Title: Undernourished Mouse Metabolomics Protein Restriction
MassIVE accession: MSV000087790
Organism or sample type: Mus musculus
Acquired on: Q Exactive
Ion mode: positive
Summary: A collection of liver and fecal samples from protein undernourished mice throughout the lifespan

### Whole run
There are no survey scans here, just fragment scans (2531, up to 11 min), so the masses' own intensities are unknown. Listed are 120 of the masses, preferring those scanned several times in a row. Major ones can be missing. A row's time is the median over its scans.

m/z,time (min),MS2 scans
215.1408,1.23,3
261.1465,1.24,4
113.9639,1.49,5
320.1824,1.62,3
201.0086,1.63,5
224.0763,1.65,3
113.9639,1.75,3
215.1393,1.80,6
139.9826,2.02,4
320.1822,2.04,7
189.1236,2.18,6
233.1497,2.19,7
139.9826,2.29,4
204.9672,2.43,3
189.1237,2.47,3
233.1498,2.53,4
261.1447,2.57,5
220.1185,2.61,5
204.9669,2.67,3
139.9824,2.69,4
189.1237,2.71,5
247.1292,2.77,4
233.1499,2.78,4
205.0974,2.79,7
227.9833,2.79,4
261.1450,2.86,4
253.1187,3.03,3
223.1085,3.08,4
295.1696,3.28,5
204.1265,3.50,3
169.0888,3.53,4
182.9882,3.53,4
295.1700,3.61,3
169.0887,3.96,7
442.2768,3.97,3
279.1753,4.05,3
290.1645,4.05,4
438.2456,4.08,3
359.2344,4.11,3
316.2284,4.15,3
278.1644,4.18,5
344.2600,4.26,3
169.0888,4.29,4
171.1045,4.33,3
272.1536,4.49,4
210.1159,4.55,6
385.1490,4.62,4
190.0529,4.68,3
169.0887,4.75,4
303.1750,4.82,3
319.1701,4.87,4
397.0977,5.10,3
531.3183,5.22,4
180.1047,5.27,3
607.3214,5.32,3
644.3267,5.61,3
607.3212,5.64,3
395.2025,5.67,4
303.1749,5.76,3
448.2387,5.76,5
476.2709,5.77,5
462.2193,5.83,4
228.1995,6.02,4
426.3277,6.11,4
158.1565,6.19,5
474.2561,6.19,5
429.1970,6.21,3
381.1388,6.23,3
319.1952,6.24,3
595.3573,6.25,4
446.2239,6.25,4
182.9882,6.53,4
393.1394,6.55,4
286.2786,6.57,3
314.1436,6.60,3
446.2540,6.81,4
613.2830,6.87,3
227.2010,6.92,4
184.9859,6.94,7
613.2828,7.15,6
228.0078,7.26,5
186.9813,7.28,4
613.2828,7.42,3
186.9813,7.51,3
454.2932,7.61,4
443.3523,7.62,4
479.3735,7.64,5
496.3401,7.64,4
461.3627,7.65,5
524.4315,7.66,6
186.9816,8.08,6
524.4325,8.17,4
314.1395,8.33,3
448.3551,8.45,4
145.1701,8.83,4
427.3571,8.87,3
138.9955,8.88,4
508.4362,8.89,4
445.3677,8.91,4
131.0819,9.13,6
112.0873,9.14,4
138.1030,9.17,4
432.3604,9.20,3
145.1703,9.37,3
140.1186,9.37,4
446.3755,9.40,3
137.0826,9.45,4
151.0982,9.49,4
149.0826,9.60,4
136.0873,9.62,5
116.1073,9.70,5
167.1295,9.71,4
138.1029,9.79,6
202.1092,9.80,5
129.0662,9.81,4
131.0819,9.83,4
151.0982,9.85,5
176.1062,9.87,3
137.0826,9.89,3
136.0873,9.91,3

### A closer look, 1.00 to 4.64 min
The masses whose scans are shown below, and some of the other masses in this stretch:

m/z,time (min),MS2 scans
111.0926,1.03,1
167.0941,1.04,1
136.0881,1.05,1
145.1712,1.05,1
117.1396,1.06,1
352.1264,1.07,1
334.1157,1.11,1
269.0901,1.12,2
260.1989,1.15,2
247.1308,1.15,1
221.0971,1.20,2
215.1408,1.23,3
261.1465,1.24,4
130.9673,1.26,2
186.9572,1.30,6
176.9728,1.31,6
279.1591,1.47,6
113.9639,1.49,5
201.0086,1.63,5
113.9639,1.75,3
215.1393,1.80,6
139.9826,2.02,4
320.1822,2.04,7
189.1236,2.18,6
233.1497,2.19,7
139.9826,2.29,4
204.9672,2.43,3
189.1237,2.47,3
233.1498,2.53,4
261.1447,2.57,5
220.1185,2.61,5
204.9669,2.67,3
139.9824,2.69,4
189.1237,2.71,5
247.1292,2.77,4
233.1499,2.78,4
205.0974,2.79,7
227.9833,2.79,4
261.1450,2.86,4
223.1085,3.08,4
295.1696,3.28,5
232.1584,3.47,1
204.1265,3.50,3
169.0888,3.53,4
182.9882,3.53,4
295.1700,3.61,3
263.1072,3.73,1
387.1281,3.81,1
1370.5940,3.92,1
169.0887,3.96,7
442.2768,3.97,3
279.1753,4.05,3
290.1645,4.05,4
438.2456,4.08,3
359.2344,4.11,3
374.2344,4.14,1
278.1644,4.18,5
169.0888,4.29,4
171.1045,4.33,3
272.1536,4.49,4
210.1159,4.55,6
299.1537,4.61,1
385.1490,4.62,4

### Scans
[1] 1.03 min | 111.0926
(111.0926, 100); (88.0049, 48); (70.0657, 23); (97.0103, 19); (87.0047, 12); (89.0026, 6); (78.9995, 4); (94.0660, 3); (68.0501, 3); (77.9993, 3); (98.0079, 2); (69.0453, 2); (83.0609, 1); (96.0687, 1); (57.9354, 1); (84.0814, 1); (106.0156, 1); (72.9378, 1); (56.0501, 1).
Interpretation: Composition C6H11N2+; not identified further. This scan alone may not settle the call.

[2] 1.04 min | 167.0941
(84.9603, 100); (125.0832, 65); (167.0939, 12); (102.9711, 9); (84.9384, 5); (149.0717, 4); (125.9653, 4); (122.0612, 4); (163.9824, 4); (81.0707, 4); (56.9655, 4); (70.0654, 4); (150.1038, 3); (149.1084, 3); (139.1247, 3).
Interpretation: Ion formula probably C7H11N4O+. This scan alone may not settle the call.

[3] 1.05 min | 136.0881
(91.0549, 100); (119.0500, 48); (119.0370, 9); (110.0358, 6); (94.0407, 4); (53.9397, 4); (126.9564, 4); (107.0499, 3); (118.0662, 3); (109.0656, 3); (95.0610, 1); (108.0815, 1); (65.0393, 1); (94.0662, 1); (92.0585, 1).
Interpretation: Composition C7H10N3+; not identified further. This scan alone may not settle the call.

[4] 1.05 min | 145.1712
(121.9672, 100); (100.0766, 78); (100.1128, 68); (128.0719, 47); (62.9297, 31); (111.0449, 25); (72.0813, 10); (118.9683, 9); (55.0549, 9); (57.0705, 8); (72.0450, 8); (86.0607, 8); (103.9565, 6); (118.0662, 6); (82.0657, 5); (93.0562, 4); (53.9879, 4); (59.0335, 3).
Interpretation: Ion formula probably C8H21N2+. Some main peaks are unassigned, so the spectrum may be mixed.

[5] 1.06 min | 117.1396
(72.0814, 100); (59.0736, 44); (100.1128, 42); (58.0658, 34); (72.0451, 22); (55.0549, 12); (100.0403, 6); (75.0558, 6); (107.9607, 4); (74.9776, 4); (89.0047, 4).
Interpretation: C6H17N2+; most likely C6H16N2 as [M+H]+. No structure assigned.
Peak formulas, by exact mass:
  55.0549 = C4H7+
  58.0658 = C3H8N+ loss of C3H9N
  72.0814 = C4H10N+ loss of C2H7N
  100.1128 = C6H14N+ loss of NH3
Ranked candidates for C6H16N2 [M+H]+:
  1-N'-ethyl-2-methylpropane-1,1-diamine, CCNC(N)C(C)C: 0.04
  N',N'-diethylethane-1,2-diamine, CCN(CC)CCN: 0.03
  4-(ethylamino)-n-butylamine, CCNCCCCN: 0.03
  not listed: 0.90

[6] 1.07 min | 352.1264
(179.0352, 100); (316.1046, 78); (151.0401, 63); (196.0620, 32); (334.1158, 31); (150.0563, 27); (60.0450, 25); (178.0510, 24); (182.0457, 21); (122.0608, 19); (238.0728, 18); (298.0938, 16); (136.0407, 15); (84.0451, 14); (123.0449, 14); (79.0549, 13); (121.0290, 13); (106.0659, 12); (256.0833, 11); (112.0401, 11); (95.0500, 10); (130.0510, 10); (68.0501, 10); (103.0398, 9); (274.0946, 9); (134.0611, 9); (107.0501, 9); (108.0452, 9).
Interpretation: Tentatively N-Acetyl-9-O-acetylneuraminic acid, CC(=O)NC1C(O)CC(O)(C(=O)O)OC1C(O)C(O)COC(C)=O or a related isomer (C13H21NO10, [M+H]+). Class: Organooxygen compounds.
Peak formulas, by exact mass:
  60.0450 = C2H6NO+
  68.0501 = C4H6N+
  79.0549 = C6H7+
  84.0451 = C4H6NO+
  95.0500 = C6H7O+
  103.0398 = C4H7O3+
  106.0659 = C7H8N+
  107.0501 = C7H7O+
  108.0452 = C6H6NO+
  112.0401 = C5H6NO2+
  121.0290 = C7H5O2+
  122.0608 = C7H8NO+
  123.0449 = C7H7O2+
  130.0510 = C5H8NO3+
  134.0611 = C8H8NO+
  151.0401 = C8H7O3+
  178.0510 = C9H8NO3+
  179.0352 = C9H7O4+
  182.0457 = C8H8NO4+
  238.0728 = C11H12NO5+
  256.0833 = C11H14NO6+
  298.0938 = C13H16NO7+ loss of 3 H2O
  316.1046 = C13H18NO8+ loss of 2 H2O
  334.1158 = C13H20NO9+ loss of H2O
Ranked candidates for C13H21NO10 [M+H]+:
  N-Acetyl-9-O-acetylneuraminic acid, CC(=O)NC1C(O)CC(O)(C(=O)O)OC1C(O)C(O)COC(C)=O: 0.38
  7-O-Acetyl-N-acetylneuraminic acid, CC(=O)NC1C(O)CC(O)(C(=O)O)OC1C(OC(C)=O)C(O)CO: 0.07
  CC(=O)OCC(O)C(O)C1OC(O)(C(=O)O)CC(O)(C(C)=O)C1N: 0.04
  CC(=O)NC1C(OC(C)=O)CC(O)(C(=O)O)OC1C(O)C(O)CO: 0.04
  not listed: 0.47

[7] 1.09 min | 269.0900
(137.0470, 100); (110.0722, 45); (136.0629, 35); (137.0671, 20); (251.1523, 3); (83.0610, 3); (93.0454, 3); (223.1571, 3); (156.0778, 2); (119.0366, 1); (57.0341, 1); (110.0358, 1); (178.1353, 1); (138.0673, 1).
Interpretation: [M+H]+ of C10H12N4O5, probably Inosine, O=c1nc[nH]c2c1ncn2C1OC(CO)C(O)C1O. Class: Purine nucleosides.
Peak formulas, by exact mass:
  110.0722 = C5H8N3+ loss of C5H5NO5
  136.0629 = C7H8N2O+•
Ranked candidates for C10H12N4O5 [M+H]+:
  Inosine, O=c1nc[nH]c2c1ncn2C1OC(CO)C(O)C1O: 0.85
  Allopurinol riboside, OCC1OC(n2ncc3c(O)ncnc32)C(O)C1O: 0.07
  not listed: 0.08

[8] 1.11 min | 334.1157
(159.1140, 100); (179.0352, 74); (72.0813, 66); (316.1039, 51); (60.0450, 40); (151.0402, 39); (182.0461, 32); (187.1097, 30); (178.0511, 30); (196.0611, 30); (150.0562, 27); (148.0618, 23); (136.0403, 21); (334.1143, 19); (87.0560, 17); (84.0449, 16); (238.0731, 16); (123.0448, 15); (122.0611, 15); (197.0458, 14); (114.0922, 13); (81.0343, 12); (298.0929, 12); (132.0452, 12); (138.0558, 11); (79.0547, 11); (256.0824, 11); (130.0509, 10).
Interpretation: Comes out with scan 6, and together they fit one molecule, C13H21NO10, as [M+H]+ there and [M+H-H2O]+ here. That would make the ion C13H20NO9+.
Peak formulas, by exact mass:
  60.0450 = C2H6NO+
  72.0813 = C4H10N+
  79.0547 = C6H7+
  81.0343 = C5H5O+
  84.0449 = C4H6NO+
  114.0922 = C6H12NO+
  122.0611 = C7H8NO+
  123.0448 = C7H7O2+
  130.0509 = C5H8NO3+
  132.0452 = C8H6NO+
  136.0403 = C7H6NO2+ loss of C6H14O7
  138.0558 = C7H8NO2+ loss of C6H12O7
  150.0562 = C8H8NO2+ loss of C5H12O7
  151.0402 = C8H7O3+ loss of C5H13NO6
  178.0511 = C9H8NO3+
  179.0352 = C9H7O4+
  182.0461 = C8H8NO4+ loss of C5H12O5
  196.0611 = C9H10NO4+ loss of C4H10O5
  197.0458 = C9H9O5+ loss of C4H11NO4
  256.0824 = C11H14NO6+ loss of C2H6O3
  298.0929 = C13H16NO7+ loss of 2 H2O
  316.1039 = C13H18NO8+ loss of H2O
  334.1143 = C13H20NO9+ (precursor)
Ranked candidates:
  5-N-Acetyl-9-O-acetyl-2-deoxy-2,3-didehydro-neuraminic acid, CC(=O)NC1C(O)C=C(C(=O)O)OC1C(O)C(O)COC(C)=O as [M+H]+: 0.18
  N-Acetyl-9-O-acetylneuraminic acid, CC(=O)NC1C(O)CC(O)(C(=O)O)OC1C(O)C(O)COC(C)=O as [M+H-H2O]+: 0.09
  CC(=O)NC1C(O)CC2(O)OC1C(C(O)COC(C)=O)OC2=O as [M+H]+: 0.07
  C#CCC(=O)NC1C(O)CC(O)(C(=O)O)OC1C(O)C(O)CO as [M+H]+: 0.04
  not listed: 0.62

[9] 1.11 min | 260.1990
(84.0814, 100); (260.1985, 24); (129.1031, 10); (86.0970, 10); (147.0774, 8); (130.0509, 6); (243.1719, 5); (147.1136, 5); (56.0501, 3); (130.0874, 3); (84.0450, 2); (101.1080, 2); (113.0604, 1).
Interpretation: Tentatively H-Lys-Leu-OH, CC(C)CC(NC(=O)C(N)CCCCN)C(=O)O or a related isomer (C12H25N3O3, [M+H]+). Class: Carboxylic acids and derivatives.
Peak formulas, by exact mass:
  84.0814 = C5H10N+ loss of C7H16N2O3
  86.0970 = C5H12N+ loss of C7H14N2O3
  129.1031 = C6H13N2O+ loss of C6H13NO2
  130.0509 = C5H8NO3+ loss of C7H18N2
  147.0774 = C5H11N2O3+ loss of C7H15N
  147.1136 = C6H15N2O2+ loss of C6H11NO
  243.1719 = C12H23N2O3+ loss of NH3
  260.1985 = C12H26N3O3+ (precursor)

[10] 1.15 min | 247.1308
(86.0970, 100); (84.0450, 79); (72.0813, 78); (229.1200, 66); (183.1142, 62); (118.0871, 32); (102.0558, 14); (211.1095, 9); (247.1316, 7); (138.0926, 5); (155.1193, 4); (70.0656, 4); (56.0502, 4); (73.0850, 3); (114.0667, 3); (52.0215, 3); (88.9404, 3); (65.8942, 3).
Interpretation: Tentatively H-glu-val-oh, CC(C)C(NC(=O)C(N)CCC(=O)O)C(=O)O or a related isomer (C10H18N2O5, [M+H]+). Class: Carboxylic acids and derivatives.
Peak formulas, by exact mass:
  72.0813 = C4H10N+ loss of C6H9NO5
  84.0450 = C4H6NO+ loss of C6H13NO4
  86.0970 = C5H12N+ loss of C5H7NO5
  102.0558 = C4H8NO2+ loss of C6H11NO3
  118.0871 = C5H12NO2+ loss of C5H7NO3
  138.0926 = C8H12NO+ loss of C2H7NO4
  183.1142 = C9H15N2O2+ loss of CH2O2 + H2O
  229.1200 = C10H17N2O4+ loss of H2O
  247.1316 = C10H19N2O5+ (precursor)

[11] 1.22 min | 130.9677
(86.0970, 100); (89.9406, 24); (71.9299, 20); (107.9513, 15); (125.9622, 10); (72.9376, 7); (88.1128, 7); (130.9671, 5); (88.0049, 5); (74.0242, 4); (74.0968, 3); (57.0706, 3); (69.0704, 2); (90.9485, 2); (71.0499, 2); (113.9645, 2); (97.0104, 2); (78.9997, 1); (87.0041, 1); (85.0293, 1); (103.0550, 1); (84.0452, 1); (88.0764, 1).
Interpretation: Likely iron adduct ion: FeC2H5NO2+.

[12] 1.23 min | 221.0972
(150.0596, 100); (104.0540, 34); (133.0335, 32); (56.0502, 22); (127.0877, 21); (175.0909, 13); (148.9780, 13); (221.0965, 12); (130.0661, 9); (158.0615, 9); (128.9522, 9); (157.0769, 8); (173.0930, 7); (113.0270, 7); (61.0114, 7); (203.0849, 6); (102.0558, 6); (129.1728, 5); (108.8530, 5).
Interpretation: Tentatively Alanyl-methionine, CSCCC(NC(=O)C(C)N)C(=O)O or a related isomer (C8H16N2O3S, [M+H]+). Class: Carboxylic acids and derivatives.
Peak formulas, by exact mass:
  56.0502 = C3H6N+ loss of C5H11NO3S
  61.0114 = C2H5S+ loss of C6H12N2O3
  102.0558 = C4H8NO2+ loss of C4H9NOS
  104.0540 = C4H10NS+ loss of C4H7NO3
  127.0877 = C6H11N2O+ loss of C2H6O2S
  150.0596 = C5H12NO2S+ loss of C3H5NO
  173.0930 = C7H13N2O3+ loss of CH4S
  175.0909 = C7H15N2OS+ loss of CH2O2
  203.0849 = C8H15N2O2S+ loss of H2O
  221.0965 = C8H17N2O3S+ (precursor)

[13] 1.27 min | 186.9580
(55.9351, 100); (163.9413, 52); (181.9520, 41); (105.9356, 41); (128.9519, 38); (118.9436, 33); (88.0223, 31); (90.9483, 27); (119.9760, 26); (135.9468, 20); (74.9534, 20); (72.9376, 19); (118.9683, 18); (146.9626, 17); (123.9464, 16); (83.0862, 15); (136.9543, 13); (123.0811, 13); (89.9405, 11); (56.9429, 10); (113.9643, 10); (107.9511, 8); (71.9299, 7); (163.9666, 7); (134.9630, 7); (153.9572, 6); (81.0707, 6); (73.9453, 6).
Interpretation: Likely inorganic or metal-containing ion.

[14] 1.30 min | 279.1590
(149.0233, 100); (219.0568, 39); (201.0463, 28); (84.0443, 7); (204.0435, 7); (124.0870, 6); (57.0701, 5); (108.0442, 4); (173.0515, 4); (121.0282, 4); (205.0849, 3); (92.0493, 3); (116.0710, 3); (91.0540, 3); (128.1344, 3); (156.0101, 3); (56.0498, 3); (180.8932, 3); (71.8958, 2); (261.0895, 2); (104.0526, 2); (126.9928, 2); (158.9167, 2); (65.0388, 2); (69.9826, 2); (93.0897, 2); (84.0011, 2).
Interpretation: Likely Dibutyl phthalate, CCCCOC(=O)c1ccccc1C(=O)OCCCC or a close isomer (C16H22O4, [M+H]+). Class: Benzene and substituted derivatives.
Peak formulas, by exact mass:
  57.0701 = C4H9+
  149.0233 = C8H5O3+ loss of C8H18O

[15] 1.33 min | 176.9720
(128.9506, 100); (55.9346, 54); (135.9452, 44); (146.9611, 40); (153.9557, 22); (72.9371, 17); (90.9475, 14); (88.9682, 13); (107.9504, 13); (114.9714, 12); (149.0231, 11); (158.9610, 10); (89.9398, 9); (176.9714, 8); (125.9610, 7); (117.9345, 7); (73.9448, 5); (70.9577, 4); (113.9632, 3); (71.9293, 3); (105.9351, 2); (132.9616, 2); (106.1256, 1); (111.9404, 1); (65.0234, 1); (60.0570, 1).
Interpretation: Likely inorganic or metal-containing ion.

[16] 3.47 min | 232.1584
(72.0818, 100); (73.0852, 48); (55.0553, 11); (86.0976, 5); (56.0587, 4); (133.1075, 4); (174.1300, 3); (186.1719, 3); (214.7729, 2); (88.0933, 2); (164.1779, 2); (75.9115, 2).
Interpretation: Low-mass fragments fit 72.0818 C4H10N+, 55.0553 C4H7+.

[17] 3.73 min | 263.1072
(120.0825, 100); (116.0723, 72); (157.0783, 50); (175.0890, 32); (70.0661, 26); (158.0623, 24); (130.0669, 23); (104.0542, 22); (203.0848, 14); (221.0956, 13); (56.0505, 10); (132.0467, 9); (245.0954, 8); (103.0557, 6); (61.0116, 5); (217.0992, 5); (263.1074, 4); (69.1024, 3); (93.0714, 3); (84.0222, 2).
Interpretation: Neutral losses: C2H2O to 221.0956, C2H4O2 to 203.0848. Low-mass fragments fit 70.0661 C4H8N+, 56.0505 C3H6N+.

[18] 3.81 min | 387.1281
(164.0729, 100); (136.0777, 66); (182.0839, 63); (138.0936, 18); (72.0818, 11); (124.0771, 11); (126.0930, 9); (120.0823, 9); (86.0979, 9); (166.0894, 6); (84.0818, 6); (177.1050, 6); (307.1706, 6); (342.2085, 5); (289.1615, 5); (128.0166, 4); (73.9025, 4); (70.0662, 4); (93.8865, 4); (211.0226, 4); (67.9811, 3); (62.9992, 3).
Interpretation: Low-mass fragments fit 84.0818 C5H10N+, 72.0818 C4H10N+.

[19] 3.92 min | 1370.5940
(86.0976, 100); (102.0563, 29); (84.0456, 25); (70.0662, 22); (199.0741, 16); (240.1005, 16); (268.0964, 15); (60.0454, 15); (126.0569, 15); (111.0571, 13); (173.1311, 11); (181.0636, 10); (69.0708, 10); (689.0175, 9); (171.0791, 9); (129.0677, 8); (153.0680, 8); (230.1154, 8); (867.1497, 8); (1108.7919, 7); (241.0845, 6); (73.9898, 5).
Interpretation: Low-mass fragments fit 86.0976 C5H12N+, 84.0456 C4H6NO+, 70.0662 C4H8N+, 69.0708 C5H9+, 60.0454 C2H6NO+.

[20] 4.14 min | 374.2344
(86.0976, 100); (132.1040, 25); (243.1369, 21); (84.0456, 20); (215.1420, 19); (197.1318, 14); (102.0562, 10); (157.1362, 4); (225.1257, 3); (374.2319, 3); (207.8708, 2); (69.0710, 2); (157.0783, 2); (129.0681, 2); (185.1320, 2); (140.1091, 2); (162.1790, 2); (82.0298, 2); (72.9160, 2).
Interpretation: Candidate ion formulas, none certain: C22H32NO4+, score 0.63. If C22H32NO4+: fragments: 243.1369 C16H19O2+, 215.1420 C15H19O+, 197.1318 C15H17+, 102.0562 C4H8NO2+, 86.0976 C5H12N+, 84.0456 C4H6NO+.

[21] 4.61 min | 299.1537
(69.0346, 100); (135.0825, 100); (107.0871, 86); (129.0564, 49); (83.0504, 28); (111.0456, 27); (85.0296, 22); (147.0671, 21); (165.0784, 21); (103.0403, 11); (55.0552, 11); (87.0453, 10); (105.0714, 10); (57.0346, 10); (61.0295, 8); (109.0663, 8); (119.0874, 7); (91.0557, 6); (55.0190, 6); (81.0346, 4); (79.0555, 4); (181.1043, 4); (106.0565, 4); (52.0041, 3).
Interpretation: Low-mass fragments fit 85.0296 C4H5O2+, 69.0346 C4H5O+, 61.0295 C2H5O2+, 57.0346 C3H5O+, 55.0552 C4H7+, 55.0190 C3H3O+.

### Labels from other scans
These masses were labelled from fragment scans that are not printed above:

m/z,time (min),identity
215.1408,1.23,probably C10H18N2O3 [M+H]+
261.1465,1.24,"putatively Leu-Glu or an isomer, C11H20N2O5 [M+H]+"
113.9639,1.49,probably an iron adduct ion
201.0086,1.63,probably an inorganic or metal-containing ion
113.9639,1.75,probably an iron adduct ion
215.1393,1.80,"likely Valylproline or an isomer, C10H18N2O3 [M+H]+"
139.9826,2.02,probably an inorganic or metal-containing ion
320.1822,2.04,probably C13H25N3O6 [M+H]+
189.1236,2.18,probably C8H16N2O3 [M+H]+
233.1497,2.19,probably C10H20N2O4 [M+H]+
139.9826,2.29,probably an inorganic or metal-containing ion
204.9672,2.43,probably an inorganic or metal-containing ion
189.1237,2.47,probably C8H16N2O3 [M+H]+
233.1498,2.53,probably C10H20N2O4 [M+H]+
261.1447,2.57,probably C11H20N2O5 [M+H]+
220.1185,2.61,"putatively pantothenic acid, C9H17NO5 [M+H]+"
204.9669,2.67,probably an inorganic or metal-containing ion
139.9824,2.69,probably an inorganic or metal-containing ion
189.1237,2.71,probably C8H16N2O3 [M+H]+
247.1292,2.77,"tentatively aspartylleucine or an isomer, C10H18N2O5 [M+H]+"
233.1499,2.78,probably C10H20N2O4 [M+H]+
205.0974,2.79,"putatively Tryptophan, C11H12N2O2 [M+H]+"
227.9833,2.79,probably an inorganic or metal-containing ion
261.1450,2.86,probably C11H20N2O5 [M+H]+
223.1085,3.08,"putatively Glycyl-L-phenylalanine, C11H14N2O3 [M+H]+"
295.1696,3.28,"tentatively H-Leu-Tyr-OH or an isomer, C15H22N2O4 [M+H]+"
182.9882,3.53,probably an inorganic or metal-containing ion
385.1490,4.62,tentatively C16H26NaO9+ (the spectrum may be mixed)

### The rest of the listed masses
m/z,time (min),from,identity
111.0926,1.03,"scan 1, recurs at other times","probably C6H11N2+ (perhaps background, or a peak's tail)"
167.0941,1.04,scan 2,tentatively C7H11N4O+
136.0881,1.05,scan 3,probably C7H10N3+
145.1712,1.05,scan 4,tentatively C8H21N2+ (the spectrum may be mixed)
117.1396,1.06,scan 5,probably C6H16N2 [M+H]+
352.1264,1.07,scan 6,"tentatively N-Acetyl-9-O-acetylneuraminic acid or an isomer, C13H21NO10 [M+H]+"
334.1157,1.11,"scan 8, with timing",probably [M+H-H2O]+ of the molecule that gives 352.1264 (tentatively N-Acetyl-9-O-acetylneuraminic acid or an isomer)
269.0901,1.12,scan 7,"likely Inosine, C10H12N4O5 [M+H]+"
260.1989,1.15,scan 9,"tentatively H-Lys-Leu-OH or an isomer, C12H25N3O3 [M+H]+"
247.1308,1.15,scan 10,"tentatively H-glu-val-oh or an isomer, C10H18N2O5 [M+H]+"
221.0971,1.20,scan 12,"tentatively Alanyl-methionine or an isomer, C8H16N2O3S [M+H]+"
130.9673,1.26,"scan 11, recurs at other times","probably an iron adduct ion (perhaps background, or a peak's tail)"
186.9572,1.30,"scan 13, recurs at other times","probably an inorganic or metal-containing ion (perhaps background, or a peak's tail)"
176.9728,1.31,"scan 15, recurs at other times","probably an inorganic or metal-containing ion (perhaps background, or a peak's tail)"
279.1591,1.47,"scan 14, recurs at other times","likely Dibutyl phthalate or an isomer, C16H22O4 [M+H]+, usually a lab contaminant (perhaps background, or a peak's tail)"
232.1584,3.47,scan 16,unlabelled
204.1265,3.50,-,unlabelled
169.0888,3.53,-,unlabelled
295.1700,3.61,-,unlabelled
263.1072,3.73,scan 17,unlabelled
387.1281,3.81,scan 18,unlabelled
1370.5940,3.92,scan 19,unlabelled
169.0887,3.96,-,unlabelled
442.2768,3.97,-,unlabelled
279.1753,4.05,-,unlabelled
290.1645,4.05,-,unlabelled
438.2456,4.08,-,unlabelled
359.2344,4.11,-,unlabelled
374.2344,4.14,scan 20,unlabelled
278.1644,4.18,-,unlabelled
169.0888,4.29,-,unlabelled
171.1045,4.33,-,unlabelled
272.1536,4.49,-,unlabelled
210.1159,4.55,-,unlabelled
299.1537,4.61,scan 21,unlabelled

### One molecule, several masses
- At 1.07 min, 2 masses probably come from one molecule, tentatively N-Acetyl-9-O-acetylneuraminic acid or an isomer (C13H21NO10): 352.1264 [M+H]+ and 334.1157 [M+H-H2O]+.